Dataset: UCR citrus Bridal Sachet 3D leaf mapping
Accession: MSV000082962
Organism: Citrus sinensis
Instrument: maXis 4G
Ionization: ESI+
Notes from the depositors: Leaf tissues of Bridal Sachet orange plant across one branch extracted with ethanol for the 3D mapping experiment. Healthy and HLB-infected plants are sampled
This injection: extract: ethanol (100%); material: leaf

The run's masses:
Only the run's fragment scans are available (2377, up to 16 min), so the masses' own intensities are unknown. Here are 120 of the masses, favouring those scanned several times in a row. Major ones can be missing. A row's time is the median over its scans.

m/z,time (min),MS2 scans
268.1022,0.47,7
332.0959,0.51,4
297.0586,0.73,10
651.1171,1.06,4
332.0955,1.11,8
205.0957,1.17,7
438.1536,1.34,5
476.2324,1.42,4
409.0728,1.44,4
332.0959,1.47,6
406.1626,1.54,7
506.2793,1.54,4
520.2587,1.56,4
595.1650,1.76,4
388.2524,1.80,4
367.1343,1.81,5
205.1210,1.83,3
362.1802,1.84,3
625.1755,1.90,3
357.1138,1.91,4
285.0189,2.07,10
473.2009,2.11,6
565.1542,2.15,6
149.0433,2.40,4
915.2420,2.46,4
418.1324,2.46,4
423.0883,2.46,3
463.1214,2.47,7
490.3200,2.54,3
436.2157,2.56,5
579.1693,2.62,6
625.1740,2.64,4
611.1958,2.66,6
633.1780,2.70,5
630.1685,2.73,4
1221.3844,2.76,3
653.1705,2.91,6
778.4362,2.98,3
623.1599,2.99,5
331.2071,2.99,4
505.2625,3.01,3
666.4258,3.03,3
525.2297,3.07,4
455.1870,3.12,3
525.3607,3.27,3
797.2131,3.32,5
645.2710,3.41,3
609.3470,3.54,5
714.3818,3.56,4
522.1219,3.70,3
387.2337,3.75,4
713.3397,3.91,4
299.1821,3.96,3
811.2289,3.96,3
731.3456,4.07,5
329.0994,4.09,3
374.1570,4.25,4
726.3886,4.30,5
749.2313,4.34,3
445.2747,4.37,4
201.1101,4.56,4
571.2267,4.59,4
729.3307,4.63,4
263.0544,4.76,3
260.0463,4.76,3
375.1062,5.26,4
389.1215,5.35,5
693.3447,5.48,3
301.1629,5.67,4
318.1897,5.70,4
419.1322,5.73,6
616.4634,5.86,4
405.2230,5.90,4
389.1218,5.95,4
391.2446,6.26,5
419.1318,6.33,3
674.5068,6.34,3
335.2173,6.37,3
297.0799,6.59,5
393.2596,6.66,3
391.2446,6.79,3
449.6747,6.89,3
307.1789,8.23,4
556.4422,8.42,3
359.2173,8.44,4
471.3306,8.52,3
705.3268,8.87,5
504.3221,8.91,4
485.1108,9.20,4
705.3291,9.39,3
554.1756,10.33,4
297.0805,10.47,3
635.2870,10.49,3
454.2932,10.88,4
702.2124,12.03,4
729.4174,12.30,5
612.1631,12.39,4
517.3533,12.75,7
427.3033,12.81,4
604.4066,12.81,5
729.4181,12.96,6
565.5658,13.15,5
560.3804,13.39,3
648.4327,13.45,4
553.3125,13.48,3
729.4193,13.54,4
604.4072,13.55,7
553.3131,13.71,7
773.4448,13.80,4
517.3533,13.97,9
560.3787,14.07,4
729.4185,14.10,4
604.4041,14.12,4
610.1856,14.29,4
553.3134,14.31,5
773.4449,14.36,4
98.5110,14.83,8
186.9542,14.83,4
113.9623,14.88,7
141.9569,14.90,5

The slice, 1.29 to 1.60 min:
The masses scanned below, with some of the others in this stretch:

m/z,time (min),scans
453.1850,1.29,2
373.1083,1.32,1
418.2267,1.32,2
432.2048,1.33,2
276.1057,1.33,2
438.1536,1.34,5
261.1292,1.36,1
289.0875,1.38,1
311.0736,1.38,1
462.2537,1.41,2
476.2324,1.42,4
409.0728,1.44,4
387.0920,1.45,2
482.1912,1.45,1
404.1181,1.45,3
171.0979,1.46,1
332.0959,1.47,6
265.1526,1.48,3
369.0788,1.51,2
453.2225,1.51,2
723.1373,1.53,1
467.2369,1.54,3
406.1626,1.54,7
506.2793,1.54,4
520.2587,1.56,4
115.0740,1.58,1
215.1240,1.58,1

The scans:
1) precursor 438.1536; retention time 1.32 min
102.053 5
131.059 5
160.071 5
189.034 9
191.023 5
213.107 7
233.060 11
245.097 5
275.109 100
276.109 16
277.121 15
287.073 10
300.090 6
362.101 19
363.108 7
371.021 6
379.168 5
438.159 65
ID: Tentative formulas, best first: C16H28N3O9S+, score 0.10.

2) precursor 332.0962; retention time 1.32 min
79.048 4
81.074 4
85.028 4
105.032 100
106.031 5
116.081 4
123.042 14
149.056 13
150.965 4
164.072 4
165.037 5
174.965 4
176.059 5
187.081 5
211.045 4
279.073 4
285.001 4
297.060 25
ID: Losses from the precursor: H2O + NH3 to 297.060. Likely formula C13H14O9 ([M+NH4]+, ion C13H18NO9+). A better scan would help confirm this. (p = 0.91)

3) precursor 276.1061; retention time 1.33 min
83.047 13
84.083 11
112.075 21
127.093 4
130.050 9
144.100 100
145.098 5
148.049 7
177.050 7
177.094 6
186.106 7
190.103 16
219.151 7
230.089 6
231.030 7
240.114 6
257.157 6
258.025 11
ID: Tentative composition C11H18NO7+. A better scan would help confirm this. (p = 0.84)

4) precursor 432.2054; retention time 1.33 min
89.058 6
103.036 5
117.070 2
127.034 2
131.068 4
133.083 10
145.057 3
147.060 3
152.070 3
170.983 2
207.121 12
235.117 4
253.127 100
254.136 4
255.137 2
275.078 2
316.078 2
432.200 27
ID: Likely formula C16H30O12 ([M+NH4]+, ion C16H34NO12+). (p = 0.85)

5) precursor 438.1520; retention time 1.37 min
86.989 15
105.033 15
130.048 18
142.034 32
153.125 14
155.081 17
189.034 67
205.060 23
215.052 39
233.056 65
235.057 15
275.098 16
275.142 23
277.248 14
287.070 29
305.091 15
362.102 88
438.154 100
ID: Tentative formulas, best first: C22H25NNaO7+, score 0.22.

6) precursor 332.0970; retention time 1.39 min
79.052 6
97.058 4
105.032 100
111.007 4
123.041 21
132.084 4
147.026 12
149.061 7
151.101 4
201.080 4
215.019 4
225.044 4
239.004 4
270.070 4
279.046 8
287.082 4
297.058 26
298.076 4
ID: Losses from the precursor: H2O + NH3 to 297.058. Likely formula C13H14O9 ([M+NH4]+, ion C13H18NO9+). A better scan would help confirm this. (p = 0.93).
Possible structures for C13H14O9 [M+NH4]+ (probability):
0.45 2-benzoyloxy-3,4,5-trihydroxyhexanedioic acid, O=C(OC(C(=O)O)C(O)C(O)C(O)C(=O)O)c1ccccc1
0.04 O=C(OC(C(O)C(=O)O)C(O)C(O)C(=O)O)c1ccccc1 (in silico)
0.51 something else

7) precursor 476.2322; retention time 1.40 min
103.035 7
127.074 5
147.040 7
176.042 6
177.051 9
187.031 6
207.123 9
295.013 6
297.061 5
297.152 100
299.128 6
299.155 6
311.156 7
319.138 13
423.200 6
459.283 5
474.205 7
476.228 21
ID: Tentative composition C18H38NO13+. A better scan would help confirm this. (p = 0.70)

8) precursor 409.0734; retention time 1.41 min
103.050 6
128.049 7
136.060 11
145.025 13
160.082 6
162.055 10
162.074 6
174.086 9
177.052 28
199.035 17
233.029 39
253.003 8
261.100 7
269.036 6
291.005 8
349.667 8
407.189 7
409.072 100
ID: [M+Na]+ of C16H18O11, probably O-Feruloylgalactaric acid, COc1cc(C=CC(=O)OC(C(=O)O)C(O)C(O)C(O)C(=O)O)ccc1O. (p = 0.80). Likely class: Organooxygen compounds. A better scan would help confirm this.
Possible structures for C16H18O11 [M+Na]+ (probability):
0.80 O-Feruloylgalactaric acid, COc1cc(C=CC(=O)OC(C(=O)O)C(O)C(O)C(O)C(=O)O)ccc1O
0.20 something else

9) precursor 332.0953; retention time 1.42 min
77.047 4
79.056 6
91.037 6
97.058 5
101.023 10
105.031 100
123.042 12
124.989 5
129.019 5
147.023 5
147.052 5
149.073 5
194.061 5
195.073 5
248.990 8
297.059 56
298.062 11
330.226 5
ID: Losses from the precursor: H2O + NH3 to 297.059. Composition C13H18NO9+; not identified further. A better scan would help confirm this. Much of the strong signal is not assigned to this ion.

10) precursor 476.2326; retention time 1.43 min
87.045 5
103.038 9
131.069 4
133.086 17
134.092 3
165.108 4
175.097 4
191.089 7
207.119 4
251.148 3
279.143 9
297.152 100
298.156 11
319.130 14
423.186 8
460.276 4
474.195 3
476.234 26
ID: Tentative composition C18H38NO13+. (p = 0.71).
Possible structures for C18H34O13 [M+NH4]+ (probability):
0.12 O=C(O)COCCOCCOCCOCCOCCOC1OC(CO)C(O)C(O)C1O (in silico)
0.88 something else

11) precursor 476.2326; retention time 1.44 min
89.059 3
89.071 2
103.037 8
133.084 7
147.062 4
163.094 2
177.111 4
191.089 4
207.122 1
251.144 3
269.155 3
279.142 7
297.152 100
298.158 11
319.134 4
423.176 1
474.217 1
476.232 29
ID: Tentative composition C18H38NO13+. (p = 0.71).
Possible structures for C18H34O13 [M+NH4]+ (probability):
0.12 O=C(O)COCCOCCOCCOCCOCCOC1OC(CO)C(O)C(O)C1O (in silico)
0.88 something else

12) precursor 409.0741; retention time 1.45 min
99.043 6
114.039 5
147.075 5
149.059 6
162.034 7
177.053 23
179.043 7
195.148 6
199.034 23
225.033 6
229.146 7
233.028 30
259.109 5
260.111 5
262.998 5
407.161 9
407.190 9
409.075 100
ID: Tentative composition C16H18NaO11+. A better scan would help confirm this.

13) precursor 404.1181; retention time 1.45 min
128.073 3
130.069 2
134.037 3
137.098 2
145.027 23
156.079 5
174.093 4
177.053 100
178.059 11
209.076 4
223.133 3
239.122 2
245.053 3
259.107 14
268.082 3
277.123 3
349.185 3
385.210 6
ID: Comes out with scan 8, and together they fit one molecule, C16H18O11, as [M+Na]+ there and [M+NH4]+ here. [M+NH4]+ of C16H18O11, probably O-Feruloylgalactaric acid, COc1cc(C=CC(=O)OC(C(=O)O)C(O)C(O)C(O)C(=O)O)ccc1O. (p = 0.77).
Possible structures for C16H18O11 [M+NH4]+ (probability):
0.77 O-Feruloylgalactaric acid, COc1cc(C=CC(=O)OC(C(=O)O)C(O)C(O)C(O)C(=O)O)ccc1O
0.23 something else

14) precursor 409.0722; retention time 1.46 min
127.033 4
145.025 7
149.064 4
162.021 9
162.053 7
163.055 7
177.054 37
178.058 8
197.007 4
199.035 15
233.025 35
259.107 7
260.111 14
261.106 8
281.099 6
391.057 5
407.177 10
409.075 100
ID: Tentative composition C16H18NaO11+. A better scan would help confirm this. (p = 0.82).
Possible structures for C16H18O11 [M+Na]+ (probability):
0.14 O-Feruloylgalactaric acid, COc1cc(C=CC(=O)OC(C(=O)O)C(O)C(O)C(O)C(=O)O)ccc1O
0.86 something else

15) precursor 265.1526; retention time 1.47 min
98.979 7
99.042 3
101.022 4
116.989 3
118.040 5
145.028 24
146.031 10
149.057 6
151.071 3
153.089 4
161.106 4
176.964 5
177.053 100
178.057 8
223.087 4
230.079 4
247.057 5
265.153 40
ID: [M+H]+ of C14H20N2O3, probably Feruloylputrescine, COc1cc(C=CC(=O)NCCCCN)ccc1O. A better scan would help confirm this. (p = 0.72).
Possible structures for C14H20N2O3 [M+H]+ (probability):
0.72 Feruloylputrescine, COc1cc(C=CC(=O)NCCCCN)ccc1O
0.06 COc1ccc(C=CC(=O)NCCCCN)cc1O
0.22 something else

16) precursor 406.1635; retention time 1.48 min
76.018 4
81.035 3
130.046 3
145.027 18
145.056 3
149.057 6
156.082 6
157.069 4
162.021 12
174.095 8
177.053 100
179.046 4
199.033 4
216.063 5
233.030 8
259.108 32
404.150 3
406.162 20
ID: Composition C24H24NO5+; not identified further. A better scan would help confirm this. (p = 0.91)

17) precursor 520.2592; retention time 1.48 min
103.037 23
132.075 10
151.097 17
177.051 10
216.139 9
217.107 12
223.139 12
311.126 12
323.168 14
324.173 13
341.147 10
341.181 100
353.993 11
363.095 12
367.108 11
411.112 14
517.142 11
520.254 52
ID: Tentative composition C20H42NO14+. A better scan would help confirm this. (p = 0.73).
Possible structures for C20H38O14 [M+NH4]+ (probability):
0.10 O=C(O)COCCOCCOCCOCCOCCOCCOC1OC(CO)C(O)C(O)C1O (in silico)
0.90 something else

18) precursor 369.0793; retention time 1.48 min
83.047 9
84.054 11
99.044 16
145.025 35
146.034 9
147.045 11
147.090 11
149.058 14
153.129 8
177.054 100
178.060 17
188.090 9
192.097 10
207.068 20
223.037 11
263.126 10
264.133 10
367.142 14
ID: Likely formula C16H16O10 ([M+H]+, ion C16H17O10+). A better scan would help confirm this. (p = 0.74)

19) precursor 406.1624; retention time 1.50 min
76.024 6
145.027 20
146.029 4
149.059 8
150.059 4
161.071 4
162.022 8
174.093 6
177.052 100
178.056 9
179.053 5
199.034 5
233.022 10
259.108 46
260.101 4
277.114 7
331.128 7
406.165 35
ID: Composition C24H24NO5+; not identified further. A better scan would help confirm this. (p = 0.91)

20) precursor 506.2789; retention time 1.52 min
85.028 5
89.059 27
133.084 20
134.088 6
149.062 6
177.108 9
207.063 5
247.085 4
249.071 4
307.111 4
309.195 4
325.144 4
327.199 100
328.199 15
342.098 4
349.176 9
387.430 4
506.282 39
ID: Likely formula C20H40O13 ([M+NH4]+, ion C20H44NO13+). (p = 0.87). Likely class: Organooxygen compounds. A better scan would help confirm this.
Possible structures for C20H40O13 [M+NH4]+ (probability):
0.16 OCCOCCOCCOCCOCCOCCOCCOC1OC(CO)C(O)C(O)C1O (in silico)
0.84 something else

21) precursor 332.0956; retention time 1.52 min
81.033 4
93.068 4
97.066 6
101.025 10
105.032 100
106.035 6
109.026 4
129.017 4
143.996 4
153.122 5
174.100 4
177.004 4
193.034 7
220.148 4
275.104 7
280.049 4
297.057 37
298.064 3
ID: Losses from the precursor: H2O + NH3 to 297.057. Likely formula C13H14O9 ([M+NH4]+, ion C13H18NO9+). A better scan would help confirm this. (p = 0.91).
Possible structures for C13H14O9 [M+NH4]+ (probability):
0.45 2-benzoyloxy-3,4,5-trihydroxyhexanedioic acid, O=C(OC(C(=O)O)C(O)C(O)C(O)C(=O)O)c1ccccc1
0.04 O=C(OC(C(O)C(=O)O)C(O)C(O)C(=O)O)c1ccccc1 (in silico)
0.51 something else

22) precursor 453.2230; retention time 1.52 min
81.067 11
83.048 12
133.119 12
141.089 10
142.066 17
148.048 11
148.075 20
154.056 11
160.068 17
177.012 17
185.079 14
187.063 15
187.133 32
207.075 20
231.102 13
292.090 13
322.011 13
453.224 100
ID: Unknown.

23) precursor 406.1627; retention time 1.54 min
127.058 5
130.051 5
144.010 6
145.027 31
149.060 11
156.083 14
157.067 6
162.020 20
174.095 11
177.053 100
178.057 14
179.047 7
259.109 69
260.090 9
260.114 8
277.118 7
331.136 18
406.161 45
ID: Composition C24H24NO5+; not identified further. A better scan would help confirm this. (p = 0.91)

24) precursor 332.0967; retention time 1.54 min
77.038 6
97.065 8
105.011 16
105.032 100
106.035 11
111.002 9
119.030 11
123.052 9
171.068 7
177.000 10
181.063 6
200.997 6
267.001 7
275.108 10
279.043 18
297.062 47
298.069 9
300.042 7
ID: Likely formula C13H14O9 ([M+NH4]+, ion C13H18NO9+). A better scan would help confirm this. (p = 0.93).
Possible structures for C13H14O9 [M+NH4]+ (probability):
0.45 2-benzoyloxy-3,4,5-trihydroxyhexanedioic acid, O=C(OC(C(=O)O)C(O)C(O)C(O)C(=O)O)c1ccccc1
0.04 O=C(OC(C(O)C(=O)O)C(O)C(O)C(=O)O)c1ccccc1 (in silico)
0.51 something else

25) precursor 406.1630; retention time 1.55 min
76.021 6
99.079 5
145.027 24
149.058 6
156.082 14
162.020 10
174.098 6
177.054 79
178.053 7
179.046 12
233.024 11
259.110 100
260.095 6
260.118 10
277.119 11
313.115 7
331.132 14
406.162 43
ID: Losses from the precursor: C2H5NO2 to 331.132, C5H7NO3 to 277.119. Tentative composition C24H24NO5+. A better scan would help confirm this. (p = 0.82)

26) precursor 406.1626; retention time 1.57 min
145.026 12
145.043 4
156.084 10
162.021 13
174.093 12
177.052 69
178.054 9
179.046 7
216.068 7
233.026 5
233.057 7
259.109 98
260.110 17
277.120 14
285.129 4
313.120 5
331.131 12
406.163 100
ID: Losses from the precursor: C2H5NO2 to 331.131, C5H7NO3 to 277.120. Composition C24H24NO5+; not identified further. A better scan would help confirm this. (p = 0.91)

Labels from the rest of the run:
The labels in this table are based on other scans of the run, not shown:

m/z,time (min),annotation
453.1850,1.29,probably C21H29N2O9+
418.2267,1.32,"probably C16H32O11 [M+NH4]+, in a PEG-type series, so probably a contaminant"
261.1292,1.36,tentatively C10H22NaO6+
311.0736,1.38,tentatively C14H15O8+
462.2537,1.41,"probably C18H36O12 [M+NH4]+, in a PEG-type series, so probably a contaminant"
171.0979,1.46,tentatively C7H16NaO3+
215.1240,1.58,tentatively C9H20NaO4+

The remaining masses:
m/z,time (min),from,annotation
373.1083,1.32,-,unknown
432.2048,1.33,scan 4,probably C16H30O12 [M+NH4]+
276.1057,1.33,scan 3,tentatively C11H18NO7+
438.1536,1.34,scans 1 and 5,unknown
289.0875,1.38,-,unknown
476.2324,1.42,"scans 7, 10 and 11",tentatively C18H38NO13+
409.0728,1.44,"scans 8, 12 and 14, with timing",probably [M+Na]+ of the molecule that gives 404.1181 (likely O-Feruloylgalactaric acid)
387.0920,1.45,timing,probably [M+H]+ of the molecule that gives 404.1181 (likely O-Feruloylgalactaric acid)
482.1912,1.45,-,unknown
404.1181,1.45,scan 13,"likely O-Feruloylgalactaric acid, C16H18O11 [M+NH4]+"
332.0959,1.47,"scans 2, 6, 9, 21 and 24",probably C13H14O9 [M+NH4]+
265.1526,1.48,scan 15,"likely Feruloylputrescine, C14H20N2O3 [M+H]+"
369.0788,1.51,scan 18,probably C16H16O10 [M+H]+
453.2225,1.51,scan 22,unknown
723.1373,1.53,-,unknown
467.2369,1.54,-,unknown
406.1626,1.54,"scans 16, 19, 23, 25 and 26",probably C24H24NO5+
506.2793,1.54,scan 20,"probably C20H40O13 [M+NH4]+, in a PEG-type series, so probably a contaminant"
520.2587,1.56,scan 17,tentatively C20H42NO14+
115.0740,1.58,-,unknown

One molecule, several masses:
- At 1.45 min, 3 masses probably come from one molecule, likely O-Feruloylgalactaric acid (C16H18O11): 404.1181 [M+NH4]+, 387.0920 [M+H]+ and 409.0728 [M+Na]+.